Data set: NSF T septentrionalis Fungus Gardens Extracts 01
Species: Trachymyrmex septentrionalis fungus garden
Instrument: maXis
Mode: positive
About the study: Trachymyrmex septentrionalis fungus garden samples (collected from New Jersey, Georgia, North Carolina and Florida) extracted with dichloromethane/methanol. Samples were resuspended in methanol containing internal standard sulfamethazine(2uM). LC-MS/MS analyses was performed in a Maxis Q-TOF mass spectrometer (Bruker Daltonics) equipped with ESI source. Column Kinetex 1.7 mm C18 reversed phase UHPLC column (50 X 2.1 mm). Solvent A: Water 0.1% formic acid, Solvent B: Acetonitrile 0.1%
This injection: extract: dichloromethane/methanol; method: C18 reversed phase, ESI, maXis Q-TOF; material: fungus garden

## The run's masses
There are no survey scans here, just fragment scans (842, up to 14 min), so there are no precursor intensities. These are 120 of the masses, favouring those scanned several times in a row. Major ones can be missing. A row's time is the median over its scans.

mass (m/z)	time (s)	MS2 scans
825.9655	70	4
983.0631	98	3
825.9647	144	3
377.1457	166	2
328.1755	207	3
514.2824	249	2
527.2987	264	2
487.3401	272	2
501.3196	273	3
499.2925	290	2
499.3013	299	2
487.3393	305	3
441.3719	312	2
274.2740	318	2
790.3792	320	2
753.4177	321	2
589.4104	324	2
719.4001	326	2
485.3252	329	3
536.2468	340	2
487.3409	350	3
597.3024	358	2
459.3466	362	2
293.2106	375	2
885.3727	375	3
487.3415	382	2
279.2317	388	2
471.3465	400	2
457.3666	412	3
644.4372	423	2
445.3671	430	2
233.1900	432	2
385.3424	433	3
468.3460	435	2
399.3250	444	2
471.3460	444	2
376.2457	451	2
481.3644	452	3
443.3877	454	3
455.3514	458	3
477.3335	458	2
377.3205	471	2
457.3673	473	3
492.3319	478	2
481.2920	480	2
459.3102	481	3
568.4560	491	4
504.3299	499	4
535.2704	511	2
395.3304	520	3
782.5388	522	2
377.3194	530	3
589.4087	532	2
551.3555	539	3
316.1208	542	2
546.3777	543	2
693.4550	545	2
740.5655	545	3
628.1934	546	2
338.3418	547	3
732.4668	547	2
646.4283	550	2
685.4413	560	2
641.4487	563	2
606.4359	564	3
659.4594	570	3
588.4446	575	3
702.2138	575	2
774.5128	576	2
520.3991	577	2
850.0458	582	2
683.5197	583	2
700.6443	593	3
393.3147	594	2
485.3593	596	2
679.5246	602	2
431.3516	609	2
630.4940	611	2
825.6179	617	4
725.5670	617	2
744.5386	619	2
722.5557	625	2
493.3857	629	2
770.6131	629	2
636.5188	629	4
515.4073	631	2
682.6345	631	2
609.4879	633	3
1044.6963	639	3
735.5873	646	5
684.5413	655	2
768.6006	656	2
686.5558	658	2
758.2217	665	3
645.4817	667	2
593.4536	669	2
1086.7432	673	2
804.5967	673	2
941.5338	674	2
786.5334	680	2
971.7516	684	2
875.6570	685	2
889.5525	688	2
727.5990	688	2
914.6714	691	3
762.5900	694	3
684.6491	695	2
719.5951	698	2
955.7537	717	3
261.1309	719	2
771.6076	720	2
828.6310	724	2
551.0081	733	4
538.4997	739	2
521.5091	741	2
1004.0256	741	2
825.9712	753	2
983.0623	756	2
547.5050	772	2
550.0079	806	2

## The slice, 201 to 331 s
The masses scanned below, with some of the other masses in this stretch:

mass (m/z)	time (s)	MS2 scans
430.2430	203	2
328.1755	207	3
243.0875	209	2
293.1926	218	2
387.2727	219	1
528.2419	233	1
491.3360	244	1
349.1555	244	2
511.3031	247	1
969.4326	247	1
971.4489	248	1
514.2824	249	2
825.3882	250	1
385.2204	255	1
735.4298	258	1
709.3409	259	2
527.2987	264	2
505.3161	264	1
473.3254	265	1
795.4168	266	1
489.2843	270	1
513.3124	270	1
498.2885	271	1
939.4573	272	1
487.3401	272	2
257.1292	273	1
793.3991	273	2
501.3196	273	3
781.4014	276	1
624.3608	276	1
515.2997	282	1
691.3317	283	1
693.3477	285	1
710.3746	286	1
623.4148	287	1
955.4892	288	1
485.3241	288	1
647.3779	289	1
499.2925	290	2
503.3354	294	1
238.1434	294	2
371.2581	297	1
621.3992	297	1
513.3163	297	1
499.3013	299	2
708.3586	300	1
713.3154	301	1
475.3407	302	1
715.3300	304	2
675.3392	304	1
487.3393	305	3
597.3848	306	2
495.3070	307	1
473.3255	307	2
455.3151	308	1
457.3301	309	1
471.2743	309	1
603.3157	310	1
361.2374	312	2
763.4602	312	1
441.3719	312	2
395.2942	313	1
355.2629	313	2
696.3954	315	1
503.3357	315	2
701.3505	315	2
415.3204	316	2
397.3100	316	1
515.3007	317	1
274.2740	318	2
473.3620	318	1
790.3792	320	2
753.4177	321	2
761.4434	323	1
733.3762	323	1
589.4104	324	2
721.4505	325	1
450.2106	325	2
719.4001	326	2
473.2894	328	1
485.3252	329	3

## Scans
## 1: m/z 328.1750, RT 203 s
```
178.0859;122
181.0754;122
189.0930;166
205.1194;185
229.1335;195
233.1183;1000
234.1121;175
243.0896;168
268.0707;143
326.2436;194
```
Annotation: Ion formula probably C16H26NO6+. This scan alone may not settle the call.

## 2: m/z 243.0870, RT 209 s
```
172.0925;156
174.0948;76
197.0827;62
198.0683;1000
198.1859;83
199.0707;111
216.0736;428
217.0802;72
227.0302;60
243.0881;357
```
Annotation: Composition C12H11N4O2+; not identified further. This scan alone may not settle the call. Some main peaks are unassigned, so the spectrum may be mixed.

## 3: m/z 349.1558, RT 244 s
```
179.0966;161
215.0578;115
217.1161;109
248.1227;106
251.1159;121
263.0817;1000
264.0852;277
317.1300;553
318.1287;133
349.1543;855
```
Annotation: Tentatively Serpentine, COC(=O)C1=COC(C)C2C[n+]3ccc4c([nH]c5ccccc54)c3CC12 (C21H21N2O3, [M]+).

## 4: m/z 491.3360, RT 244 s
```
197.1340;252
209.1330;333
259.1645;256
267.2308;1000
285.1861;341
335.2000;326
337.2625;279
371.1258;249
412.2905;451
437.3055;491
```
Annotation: Ion formula probably C29H47O6+. Some main peaks are unassigned, so the spectrum may be mixed.

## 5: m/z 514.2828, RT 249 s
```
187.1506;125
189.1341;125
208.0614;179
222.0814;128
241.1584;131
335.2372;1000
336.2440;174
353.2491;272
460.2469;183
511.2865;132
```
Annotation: Composition C26H44NO7S+; not identified further.
Ranked candidates for C26H43NO7S [M+H]+:
38% 7-oxo-taurodeoxycholate, CC(CCC(=O)NCCS(=O)(=O)O)C1CCC2C3C(=O)CC4CC(O)CCC4(C)C3CC(O)C12C
62% something else
Fragment ions:
460.2469 C23H40O7S+•
353.2491 C21H37O2S+
336.2440 C24H32O+•
335.2372 C24H31O+
241.1584 C17H21O+
187.1506 C11H23S+

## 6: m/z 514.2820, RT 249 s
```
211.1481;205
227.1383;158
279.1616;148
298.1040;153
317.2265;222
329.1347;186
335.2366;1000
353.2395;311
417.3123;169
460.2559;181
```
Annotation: Ion formula probably C26H44NO7S+. Likely class: Steroids and steroid derivatives.
Ranked candidates for C26H43NO7S [M+H]+:
14% 7-oxo-taurodeoxycholate, CC(CCC(=O)NCCS(=O)(=O)O)C1CCC2C3C(=O)CC4CC(O)CCC4(C)C3CC(O)C12C
86% something else
Fragment ions:
335.2366 C24H31O+
317.2265 C24H29+
298.1040 C14H18O7+•
279.1616 C13H27O4S+
211.1481 C16H19+

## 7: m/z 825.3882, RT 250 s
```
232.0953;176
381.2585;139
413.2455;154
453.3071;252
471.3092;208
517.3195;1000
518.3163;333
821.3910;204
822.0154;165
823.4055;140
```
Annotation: Ion formula probably C41H61O17+.
Fragment ions:
517.3195 C23H49O12+
471.3092 C29H43O5+
453.3071 C22H45O9+
413.2455 C29H33O2+
381.2585 C29H33+

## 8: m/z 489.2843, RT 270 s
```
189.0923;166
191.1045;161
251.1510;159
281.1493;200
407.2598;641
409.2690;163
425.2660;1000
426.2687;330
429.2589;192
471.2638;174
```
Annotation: No confident match or formula.

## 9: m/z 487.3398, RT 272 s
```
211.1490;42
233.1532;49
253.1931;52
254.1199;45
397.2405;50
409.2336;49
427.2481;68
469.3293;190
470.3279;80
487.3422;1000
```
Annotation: Ion formula probably C30H47O5+. This scan alone may not settle the call.

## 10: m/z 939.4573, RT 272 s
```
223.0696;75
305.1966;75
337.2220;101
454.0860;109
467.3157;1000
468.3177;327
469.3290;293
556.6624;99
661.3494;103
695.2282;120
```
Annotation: Ion formula probably C47H71O19+.
Fragment ions:
469.3290 C30H45O4+
467.3157 C30H43O4+
337.2220 C16H33O7+
305.1966 C15H29O6+

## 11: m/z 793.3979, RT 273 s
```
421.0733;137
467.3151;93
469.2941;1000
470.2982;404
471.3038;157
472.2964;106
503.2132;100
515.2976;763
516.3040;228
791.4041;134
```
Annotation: Ion formula probably C39H62NaO15+.
Fragment ions:
503.2132 C23H35O12+
467.3151 C30H43O4+
421.0733 C17H18NaO11+

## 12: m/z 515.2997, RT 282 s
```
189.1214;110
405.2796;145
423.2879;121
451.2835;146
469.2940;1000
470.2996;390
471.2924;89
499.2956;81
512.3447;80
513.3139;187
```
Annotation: C30H43O7+; most likely C30H42O7 as [M+H]+. No structure assigned.
Fragment ions:
469.2940 C29H41O5+
451.2835 C29H39O4+
423.2879 C28H39O3+
405.2796 C28H37O2+

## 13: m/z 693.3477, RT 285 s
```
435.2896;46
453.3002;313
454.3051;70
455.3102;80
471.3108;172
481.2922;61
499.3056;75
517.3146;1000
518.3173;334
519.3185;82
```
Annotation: C36H53O13+; most likely C36H52O13 as [M+H]+. No structure assigned.
Fragment ions:
517.3146 C30H45O7+
499.3056 C30H43O6+
481.2922 C30H41O5+
471.3108 C29H43O5+
453.3002 C29H41O4+
435.2896 C29H39O3+

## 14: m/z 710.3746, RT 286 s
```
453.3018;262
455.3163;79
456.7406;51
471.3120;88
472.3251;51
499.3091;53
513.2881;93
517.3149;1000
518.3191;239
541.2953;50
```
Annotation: Elutes with scan 13, and together they fit one molecule, C36H52O13, as [M+H]+ there and [M+NH4]+ here. That would make the ion C36H56NO13+.
Fragment ions:
517.3149 C30H45O7+
513.2881 C23H45O12+
499.3091 C23H47O11+
472.3251 C25H46NO7+
471.3120 C29H43O5+
455.3163 C29H43O4+

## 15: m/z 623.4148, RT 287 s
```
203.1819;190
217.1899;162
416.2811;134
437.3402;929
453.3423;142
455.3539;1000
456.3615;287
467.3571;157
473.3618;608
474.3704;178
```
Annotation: Composition C35H59O9+; not identified further.

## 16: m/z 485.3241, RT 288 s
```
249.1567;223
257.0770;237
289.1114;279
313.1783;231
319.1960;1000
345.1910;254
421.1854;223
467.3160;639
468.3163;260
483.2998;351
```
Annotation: No annotation.

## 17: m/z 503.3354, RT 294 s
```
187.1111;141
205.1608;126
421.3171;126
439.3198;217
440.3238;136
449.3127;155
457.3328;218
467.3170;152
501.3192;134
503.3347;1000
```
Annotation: Composition C30H47O6+; not identified further.

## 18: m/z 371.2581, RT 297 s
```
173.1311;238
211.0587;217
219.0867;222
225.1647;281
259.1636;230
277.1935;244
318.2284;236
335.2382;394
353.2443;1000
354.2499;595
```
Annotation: Ion formula probably C24H35O3+. Some main peaks are unassigned, so the spectrum may be mixed.

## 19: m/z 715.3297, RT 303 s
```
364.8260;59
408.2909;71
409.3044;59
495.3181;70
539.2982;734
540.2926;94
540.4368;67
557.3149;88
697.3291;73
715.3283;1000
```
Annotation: Ion formula probably C36H52NaO13+.
Fragment ions:
715.3283 C36H52NaO13+ precursor
539.2982 C30H44NaO7+
495.3181 C24H47O10+

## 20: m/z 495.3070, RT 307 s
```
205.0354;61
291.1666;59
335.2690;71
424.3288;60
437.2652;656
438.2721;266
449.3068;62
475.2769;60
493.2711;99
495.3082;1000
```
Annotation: Ion formula probably C29H44NaO5+.
Fragment ions:
495.3082 C29H44NaO5+ precursor
438.2721 C26H39NaO4+•
437.2652 C26H38NaO4+

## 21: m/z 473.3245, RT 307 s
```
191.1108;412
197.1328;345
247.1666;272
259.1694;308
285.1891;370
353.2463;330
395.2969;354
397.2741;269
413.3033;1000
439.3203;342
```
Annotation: Ion formula probably C29H45O5+. Another ion of the same compound would help confirm this.

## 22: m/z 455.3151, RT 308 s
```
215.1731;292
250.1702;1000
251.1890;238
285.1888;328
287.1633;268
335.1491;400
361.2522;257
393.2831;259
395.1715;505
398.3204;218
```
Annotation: Ion formula probably C29H43O4+. Some main peaks are unassigned, so the spectrum may be mixed.

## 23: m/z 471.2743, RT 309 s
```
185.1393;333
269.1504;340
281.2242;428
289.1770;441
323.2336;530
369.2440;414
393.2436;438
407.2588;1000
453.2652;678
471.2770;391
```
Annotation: Precursor loses H2O to 453.2652, CH2O2 + H2O to 407.2588.

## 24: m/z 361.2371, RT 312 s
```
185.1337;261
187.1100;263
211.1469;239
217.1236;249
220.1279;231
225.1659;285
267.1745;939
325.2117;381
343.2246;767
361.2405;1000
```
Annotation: Unassigned.

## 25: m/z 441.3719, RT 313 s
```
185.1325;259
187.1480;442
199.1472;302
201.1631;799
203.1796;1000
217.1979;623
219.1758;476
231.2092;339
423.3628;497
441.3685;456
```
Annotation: Composition C30H49O2+; not identified further.
Fragment ions:
441.3685 C30H49O2+ precursor
423.3628 C30H47O+
203.1796 C15H23+
201.1631 C15H21+
199.1472 C15H19+
187.1480 C14H19+
185.1325 C14H17+

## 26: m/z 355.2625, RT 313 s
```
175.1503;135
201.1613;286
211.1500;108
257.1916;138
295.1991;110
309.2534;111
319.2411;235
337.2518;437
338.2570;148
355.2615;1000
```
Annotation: Composition C24H35O2+; not identified further.

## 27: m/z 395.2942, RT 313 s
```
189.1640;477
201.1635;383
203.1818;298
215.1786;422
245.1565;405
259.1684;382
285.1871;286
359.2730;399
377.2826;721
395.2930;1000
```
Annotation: Composition C27H39O2+; not identified further.

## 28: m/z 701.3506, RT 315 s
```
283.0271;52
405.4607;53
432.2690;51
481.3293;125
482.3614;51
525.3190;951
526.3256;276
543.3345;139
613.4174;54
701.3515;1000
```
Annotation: Composition C36H54NaO12+; not identified further.
Fragment ions:
701.3515 C36H54NaO12+ precursor
526.3256 C30H47NaO6+•
525.3190 C30H46NaO6+
283.0271 C6H12NaO11+

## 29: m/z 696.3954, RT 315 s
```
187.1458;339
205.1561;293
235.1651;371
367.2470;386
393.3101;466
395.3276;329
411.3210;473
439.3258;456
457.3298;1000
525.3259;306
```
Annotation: Ion formula probably C36H58NO12+. Another ion of the same compound would help confirm this.

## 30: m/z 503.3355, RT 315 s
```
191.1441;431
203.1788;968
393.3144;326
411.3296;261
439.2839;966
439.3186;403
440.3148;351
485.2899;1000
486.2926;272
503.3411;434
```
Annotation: Ion formula probably C30H47O6+.

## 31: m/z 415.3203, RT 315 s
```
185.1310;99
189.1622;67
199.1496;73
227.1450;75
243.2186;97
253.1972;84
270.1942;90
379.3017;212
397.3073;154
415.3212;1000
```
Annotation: Ion formula probably C27H43O3+.

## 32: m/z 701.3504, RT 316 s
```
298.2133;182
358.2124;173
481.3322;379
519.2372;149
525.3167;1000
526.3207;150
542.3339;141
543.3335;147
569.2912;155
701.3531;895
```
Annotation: C36H54NaO12+; most likely C36H54O12 as [M+Na]+. No structure assigned.
Fragment ions:
701.3531 C36H54NaO12+ precursor
569.2912 C27H46NaO11+
543.3335 C32H47O7+
525.3167 C30H46NaO6+
481.3322 C31H45O4+

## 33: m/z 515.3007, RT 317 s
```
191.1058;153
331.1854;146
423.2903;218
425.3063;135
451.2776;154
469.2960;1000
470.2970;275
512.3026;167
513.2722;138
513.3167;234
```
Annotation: Composition C30H43O7+; not identified further.

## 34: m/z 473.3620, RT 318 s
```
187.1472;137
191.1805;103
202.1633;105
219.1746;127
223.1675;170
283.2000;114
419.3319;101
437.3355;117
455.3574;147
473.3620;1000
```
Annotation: Composition C30H49O4+; not identified further.

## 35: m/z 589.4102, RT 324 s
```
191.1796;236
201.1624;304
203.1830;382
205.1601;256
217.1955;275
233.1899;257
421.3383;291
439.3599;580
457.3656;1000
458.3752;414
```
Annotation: Ion formula probably C35H57O7+. This scan alone may not settle the call.

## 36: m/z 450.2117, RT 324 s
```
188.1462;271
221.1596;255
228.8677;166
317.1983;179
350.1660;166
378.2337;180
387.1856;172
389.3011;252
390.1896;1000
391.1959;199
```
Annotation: Ion formula probably C23H32NO8+.

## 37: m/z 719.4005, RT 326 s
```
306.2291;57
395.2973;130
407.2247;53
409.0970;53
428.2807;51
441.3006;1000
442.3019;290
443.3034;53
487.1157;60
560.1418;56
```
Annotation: Ranked ion formulas (unconfirmed): C40H55N4O8+, score 0.14. Precursor loses C12H20O10 to 395.2973.

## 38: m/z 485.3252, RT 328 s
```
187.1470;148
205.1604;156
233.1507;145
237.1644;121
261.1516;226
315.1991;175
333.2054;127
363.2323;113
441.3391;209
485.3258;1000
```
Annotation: Composition C30H45O5+; not identified further.

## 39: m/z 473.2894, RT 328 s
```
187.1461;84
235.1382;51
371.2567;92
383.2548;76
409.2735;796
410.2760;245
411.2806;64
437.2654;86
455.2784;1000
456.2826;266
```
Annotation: Ion formula probably C28H41O6+.
Fragment ions:
455.2784 C28H39O5+
409.2735 C27H37O3+
371.2567 C24H35O3+

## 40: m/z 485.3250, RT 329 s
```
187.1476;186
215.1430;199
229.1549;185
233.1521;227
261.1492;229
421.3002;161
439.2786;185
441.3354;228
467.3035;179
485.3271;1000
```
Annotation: Composition C30H45O5+; not identified further.

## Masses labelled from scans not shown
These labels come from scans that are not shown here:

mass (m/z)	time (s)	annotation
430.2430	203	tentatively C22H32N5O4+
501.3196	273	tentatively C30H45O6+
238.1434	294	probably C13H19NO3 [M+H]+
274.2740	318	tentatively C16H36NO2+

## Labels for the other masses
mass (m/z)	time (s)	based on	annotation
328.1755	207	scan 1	tentatively C16H26NO6+
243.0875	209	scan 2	probably C12H11N4O2+ (the spectrum may be mixed)
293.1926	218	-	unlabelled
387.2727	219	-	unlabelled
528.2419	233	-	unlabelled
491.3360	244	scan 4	tentatively C29H47O6+ (the spectrum may be mixed)
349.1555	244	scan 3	tentatively Serpentine, C21H21N2O3 [M]+
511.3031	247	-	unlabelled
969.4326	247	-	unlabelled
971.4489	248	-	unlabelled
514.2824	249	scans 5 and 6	C26H44NO7S+
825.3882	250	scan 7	tentatively C41H61O17+
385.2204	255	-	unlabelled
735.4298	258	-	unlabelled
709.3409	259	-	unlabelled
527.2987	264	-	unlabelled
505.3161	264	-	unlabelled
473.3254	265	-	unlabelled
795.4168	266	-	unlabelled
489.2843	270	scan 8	unlabelled
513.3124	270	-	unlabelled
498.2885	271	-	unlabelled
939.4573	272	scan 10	tentatively C47H71O19+
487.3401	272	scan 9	tentatively C30H47O5+
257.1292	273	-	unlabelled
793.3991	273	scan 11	tentatively C39H62NaO15+
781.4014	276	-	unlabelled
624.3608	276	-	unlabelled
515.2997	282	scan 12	probably C30H42O7 [M+H]+
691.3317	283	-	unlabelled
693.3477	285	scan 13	probably C36H52O13 [M+H]+
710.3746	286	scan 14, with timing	probably [M+NH4]+ of the molecule that gives 693.3477 (C36H52O13)
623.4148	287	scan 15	probably C35H59O9+
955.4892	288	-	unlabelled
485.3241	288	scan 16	unlabelled
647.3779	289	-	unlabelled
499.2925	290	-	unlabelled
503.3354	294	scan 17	probably C30H47O6+
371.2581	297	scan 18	tentatively C24H35O3+ (the spectrum may be mixed)
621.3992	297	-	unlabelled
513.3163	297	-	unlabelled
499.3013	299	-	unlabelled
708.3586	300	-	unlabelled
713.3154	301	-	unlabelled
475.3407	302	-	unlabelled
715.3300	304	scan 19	tentatively C36H52NaO13+
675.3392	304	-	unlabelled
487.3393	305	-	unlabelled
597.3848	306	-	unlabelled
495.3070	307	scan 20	tentatively C29H44NaO5+
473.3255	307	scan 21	tentatively C29H45O5+
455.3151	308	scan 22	tentatively C29H43O4+ (the spectrum may be mixed)
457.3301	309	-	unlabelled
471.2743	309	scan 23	unlabelled
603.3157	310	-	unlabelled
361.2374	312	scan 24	unlabelled
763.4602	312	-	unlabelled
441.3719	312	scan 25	C30H49O2+
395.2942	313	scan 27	probably C27H39O2+
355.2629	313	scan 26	probably C24H35O2+
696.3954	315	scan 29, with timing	probably [M+NH4]+ of the molecule that gives 701.3505 (C36H54O12)
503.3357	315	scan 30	tentatively C30H47O6+
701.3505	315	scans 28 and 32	probably C36H54O12 [M+Na]+
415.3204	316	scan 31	tentatively C27H43O3+
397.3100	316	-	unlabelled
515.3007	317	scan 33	probably C30H43O7+
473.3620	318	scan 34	probably C30H49O4+
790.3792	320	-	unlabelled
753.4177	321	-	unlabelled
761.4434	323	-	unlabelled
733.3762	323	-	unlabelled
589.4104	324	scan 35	tentatively C35H57O7+
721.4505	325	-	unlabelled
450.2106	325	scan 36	tentatively C23H32NO8+
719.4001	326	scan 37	unlabelled
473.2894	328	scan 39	tentatively C28H41O6+
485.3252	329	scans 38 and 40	probably C30H45O5+

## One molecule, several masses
- At 285 s, 2 masses probably come from one molecule, C36H52O13: 693.3477 [M+H]+ and 710.3746 [M+NH4]+.
- At 315 s, 2 masses probably come from one molecule, C36H54O12: 701.3505 [M+Na]+ and 696.3954 [M+NH4]+.